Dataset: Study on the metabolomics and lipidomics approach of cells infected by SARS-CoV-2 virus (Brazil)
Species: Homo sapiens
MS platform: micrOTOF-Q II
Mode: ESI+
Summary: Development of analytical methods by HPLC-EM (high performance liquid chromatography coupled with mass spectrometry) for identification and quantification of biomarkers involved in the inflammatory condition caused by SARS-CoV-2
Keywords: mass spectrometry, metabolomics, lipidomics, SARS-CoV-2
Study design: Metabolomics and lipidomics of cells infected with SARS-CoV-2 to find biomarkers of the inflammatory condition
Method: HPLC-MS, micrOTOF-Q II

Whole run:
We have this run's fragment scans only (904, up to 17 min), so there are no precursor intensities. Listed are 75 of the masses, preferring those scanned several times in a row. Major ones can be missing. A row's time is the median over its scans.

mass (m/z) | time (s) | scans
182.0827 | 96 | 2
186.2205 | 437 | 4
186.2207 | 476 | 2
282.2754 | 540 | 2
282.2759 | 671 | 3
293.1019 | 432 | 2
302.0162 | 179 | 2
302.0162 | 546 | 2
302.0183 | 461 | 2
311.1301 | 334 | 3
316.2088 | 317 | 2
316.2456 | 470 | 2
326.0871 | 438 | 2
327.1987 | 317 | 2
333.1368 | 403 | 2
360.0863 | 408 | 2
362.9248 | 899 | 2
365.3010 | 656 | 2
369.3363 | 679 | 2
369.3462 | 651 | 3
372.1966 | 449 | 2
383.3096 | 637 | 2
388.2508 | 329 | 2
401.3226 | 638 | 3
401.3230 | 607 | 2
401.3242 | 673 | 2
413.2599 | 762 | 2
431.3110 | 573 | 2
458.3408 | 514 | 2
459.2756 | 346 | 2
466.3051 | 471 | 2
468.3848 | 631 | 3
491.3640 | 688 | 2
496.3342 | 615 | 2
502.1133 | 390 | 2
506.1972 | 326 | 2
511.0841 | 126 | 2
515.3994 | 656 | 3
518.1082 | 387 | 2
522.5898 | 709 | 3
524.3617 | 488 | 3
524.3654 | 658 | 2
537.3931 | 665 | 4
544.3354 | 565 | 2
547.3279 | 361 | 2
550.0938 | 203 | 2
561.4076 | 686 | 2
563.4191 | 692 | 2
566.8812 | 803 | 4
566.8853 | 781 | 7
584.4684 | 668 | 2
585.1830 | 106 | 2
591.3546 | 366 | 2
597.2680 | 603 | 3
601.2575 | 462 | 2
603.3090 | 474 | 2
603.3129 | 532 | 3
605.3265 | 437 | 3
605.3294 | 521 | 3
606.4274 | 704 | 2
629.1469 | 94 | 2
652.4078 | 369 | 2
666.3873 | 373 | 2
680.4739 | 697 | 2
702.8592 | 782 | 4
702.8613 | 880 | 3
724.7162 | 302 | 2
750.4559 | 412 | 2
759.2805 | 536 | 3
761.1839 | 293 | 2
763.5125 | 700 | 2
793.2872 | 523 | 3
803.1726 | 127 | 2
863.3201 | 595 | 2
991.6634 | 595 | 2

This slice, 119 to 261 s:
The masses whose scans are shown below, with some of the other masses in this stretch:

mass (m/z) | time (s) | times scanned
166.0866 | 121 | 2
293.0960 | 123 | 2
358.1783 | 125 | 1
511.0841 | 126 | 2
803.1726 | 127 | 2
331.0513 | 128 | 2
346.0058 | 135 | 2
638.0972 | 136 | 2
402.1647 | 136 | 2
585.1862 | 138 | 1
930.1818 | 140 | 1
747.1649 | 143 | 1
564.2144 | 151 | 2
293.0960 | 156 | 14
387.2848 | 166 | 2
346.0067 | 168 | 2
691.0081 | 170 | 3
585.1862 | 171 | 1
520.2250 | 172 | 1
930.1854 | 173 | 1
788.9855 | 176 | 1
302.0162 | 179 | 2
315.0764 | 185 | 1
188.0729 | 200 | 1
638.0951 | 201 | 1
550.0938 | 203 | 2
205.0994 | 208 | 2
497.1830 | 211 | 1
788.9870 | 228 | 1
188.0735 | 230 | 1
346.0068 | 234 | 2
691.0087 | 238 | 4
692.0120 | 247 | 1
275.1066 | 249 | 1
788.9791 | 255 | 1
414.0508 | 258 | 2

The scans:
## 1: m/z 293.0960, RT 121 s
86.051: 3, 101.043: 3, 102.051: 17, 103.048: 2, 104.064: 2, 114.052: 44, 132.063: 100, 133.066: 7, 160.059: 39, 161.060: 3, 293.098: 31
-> Ion formula C10H17N2O8+; adduct and structure open. This scan alone may not settle the call.

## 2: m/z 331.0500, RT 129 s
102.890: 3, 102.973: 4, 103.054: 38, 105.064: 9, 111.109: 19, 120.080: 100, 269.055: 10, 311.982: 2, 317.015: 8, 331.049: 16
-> Fragments with one fitting formula: 120.080 C8H10N+, 105.064 C3H9N2O2+, 103.054 C8H7+. Commonly read as 120.080 (phenylalanine immonium), though other structures fit. Formula: undetermined. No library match.

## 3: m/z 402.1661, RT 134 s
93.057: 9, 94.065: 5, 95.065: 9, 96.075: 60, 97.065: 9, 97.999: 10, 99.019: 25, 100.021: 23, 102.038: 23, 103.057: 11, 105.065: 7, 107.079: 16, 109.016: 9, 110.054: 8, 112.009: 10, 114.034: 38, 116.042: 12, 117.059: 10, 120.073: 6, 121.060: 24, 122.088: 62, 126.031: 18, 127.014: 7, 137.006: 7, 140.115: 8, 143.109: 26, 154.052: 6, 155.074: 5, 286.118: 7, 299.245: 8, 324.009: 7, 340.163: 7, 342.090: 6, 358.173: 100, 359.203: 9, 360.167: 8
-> Fragments with one fitting formula: 105.065 C3H9N2O2+, 94.065 C6H8N+. Formula: undetermined. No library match.

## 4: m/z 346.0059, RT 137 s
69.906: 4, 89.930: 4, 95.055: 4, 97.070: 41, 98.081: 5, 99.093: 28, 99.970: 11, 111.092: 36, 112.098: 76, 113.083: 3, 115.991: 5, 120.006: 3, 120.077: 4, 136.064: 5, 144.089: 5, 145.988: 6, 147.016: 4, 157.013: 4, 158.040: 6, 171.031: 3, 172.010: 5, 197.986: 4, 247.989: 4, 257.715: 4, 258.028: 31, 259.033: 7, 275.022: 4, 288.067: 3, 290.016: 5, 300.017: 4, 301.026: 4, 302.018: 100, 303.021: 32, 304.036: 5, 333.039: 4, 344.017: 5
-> Precursor loses CO2 to 302.018. Fragments with one fitting formula: 111.092 C6H11N2+. Formula: undetermined. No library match.

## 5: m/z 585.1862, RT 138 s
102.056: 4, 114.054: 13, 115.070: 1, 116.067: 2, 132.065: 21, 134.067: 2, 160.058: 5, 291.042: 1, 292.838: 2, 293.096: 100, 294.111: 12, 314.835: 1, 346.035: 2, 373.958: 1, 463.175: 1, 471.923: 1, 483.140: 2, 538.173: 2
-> [2M+H]+ of C10H16N2O8; best candidate, uncertain: EDTA, O=C(O)CN(CCN(CC(=O)O)CC(=O)O)CC(=O)O. This ion alone may not settle the call.
Fragment ions: m/z 114.054 C5H8NO2+; m/z 132.065 C5H10NO3+; m/z 293.096 C10H17N2O8+; m/z 294.111 C18H16NO3+

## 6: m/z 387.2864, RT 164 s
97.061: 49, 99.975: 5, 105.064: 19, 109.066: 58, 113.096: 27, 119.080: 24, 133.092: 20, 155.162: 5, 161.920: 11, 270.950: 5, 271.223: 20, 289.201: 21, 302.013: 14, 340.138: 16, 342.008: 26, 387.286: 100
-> Tentative composition C25H39O3+. Much of the strong signal is not assigned to this ion.

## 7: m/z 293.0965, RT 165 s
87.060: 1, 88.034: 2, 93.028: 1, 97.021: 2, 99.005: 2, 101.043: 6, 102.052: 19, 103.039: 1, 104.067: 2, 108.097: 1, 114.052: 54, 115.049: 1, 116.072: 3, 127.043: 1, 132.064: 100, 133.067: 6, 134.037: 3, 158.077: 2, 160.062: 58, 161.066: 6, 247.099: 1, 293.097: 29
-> Likely EDTA, O=C(O)CN(CCN(CC(=O)O)CC(=O)O)CC(=O)O (C10H16N2O8, [M+H]+). This scan alone may not settle the call.
Fragment ions: m/z 132.064 C5H10NO3+; m/z 160.062 C9H8N2O+•; m/z 293.097 precursor
Structure candidates for C10H16N2O8 [M+H]+, most likely first: EDTA, O=C(O)CN(CCN(CC(=O)O)CC(=O)O)CC(=O)O, p=0.87; none of these, p=0.13

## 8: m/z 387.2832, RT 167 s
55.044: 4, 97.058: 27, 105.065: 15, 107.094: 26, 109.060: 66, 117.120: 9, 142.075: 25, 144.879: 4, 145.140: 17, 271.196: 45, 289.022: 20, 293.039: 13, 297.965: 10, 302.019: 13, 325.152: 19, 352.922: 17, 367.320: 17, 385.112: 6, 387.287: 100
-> Tentative composition C25H39O3+. This scan alone may not settle the call. Much of the strong signal is not assigned to this ion.

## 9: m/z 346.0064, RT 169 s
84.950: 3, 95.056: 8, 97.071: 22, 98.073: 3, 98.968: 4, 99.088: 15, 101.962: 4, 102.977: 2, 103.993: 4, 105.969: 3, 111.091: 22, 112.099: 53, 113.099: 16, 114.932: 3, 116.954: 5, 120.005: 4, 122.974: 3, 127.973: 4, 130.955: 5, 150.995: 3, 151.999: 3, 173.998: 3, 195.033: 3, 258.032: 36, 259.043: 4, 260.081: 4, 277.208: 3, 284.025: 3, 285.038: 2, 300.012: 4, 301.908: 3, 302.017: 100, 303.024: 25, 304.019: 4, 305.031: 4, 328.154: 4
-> Precursor loses CO2 to 302.017. Fragments with one fitting formula: 111.091 C6H11N2+. Formula: undetermined. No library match.

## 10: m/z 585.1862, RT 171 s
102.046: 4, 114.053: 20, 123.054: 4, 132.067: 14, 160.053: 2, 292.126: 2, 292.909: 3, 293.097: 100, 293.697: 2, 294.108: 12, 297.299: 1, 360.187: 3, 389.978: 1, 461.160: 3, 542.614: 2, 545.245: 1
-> Ion formula C20H33N4O16+; adduct and structure open.
Fragment ions: m/z 123.054 C6H7N2O+; m/z 132.067 C8H8N2+•; m/z 293.097 C10H17N2O8+; m/z 294.108 C13H16N3O5+

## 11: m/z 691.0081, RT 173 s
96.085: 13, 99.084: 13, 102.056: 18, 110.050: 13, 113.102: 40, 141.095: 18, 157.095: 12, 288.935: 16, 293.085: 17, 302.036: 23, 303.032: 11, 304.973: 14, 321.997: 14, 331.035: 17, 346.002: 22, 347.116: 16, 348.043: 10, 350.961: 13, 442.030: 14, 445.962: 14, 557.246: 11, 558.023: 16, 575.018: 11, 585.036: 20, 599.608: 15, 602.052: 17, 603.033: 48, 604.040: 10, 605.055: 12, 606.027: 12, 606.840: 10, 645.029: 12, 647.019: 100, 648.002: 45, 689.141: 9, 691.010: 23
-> Precursor loses HNCO to 648.002, CO2 to 647.019. Formula: undetermined. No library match.

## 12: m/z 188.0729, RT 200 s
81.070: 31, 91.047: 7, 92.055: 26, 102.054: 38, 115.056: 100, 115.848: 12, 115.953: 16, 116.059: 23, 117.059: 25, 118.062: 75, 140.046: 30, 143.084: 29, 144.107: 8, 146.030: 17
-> Fragments with one fitting formula: 102.054 C4H8NO2+, 81.070 C6H9+. Formula: undetermined. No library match.

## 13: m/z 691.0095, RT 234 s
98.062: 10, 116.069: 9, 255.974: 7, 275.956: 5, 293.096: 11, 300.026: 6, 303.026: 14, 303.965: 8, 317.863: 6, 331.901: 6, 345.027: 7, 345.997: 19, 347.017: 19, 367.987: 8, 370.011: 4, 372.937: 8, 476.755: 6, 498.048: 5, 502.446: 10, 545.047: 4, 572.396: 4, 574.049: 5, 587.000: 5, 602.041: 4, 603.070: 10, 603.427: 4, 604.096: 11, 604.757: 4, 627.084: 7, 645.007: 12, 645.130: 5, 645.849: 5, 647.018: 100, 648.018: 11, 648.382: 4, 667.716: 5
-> Precursor loses CH2O2 to 645.007. Fragments with one fitting formula: 116.069 C5H10NO2+. Formula: undetermined. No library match.

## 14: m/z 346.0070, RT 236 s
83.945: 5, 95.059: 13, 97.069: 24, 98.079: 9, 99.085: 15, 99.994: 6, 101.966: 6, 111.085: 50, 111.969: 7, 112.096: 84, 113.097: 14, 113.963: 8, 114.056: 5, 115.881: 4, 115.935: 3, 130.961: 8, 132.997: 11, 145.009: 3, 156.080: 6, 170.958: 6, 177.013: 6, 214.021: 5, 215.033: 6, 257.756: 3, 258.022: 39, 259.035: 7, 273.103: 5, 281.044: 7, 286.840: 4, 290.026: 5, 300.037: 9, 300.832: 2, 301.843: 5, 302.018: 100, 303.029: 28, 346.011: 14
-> Precursor loses CO2 to 302.018. Formula: undetermined. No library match.

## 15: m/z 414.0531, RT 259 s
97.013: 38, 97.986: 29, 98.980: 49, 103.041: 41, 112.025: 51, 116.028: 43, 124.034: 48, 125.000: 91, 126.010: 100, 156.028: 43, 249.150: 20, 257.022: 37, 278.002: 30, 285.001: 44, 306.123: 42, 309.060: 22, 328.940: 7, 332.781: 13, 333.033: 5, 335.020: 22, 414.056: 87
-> Formula candidates: C16H17FN3O5S2+ 0.17. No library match.

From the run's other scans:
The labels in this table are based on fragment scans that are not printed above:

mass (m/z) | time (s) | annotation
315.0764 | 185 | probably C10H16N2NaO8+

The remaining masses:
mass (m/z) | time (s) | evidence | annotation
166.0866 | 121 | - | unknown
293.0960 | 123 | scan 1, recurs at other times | probably C10H17N2O8+ (perhaps background, or a peak's tail)
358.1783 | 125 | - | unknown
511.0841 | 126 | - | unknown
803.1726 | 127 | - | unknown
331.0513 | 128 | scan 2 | unknown
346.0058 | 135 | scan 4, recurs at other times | unknown (perhaps background, or a peak's tail)
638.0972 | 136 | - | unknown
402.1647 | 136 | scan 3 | unknown
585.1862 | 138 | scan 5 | tentatively EDTA, C10H16N2O8 [2M+H]+, usually a lab contaminant
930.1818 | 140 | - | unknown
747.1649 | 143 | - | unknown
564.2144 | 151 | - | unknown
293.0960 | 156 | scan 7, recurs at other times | likely EDTA, C10H16N2O8 [M+H]+, usually a lab contaminant (perhaps background, or a peak's tail)
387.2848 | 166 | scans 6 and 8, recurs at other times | tentatively C25H39O3+ (the spectrum may be mixed) (perhaps background, or a peak's tail)
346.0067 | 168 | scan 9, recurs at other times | unknown (perhaps background, or a peak's tail)
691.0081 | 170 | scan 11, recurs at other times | unknown (perhaps background, or a peak's tail)
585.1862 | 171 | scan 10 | C20H33N4O16+
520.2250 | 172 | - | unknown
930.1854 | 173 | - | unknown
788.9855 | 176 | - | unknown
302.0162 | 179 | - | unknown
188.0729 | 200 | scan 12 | unknown
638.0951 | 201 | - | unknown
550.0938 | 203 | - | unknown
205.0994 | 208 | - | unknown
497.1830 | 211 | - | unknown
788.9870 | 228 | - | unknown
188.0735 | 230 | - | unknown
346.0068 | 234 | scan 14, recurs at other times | unknown (perhaps background, or a peak's tail)
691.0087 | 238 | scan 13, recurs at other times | unknown (perhaps background, or a peak's tail)
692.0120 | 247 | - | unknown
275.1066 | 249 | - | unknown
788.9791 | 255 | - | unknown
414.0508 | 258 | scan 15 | unknown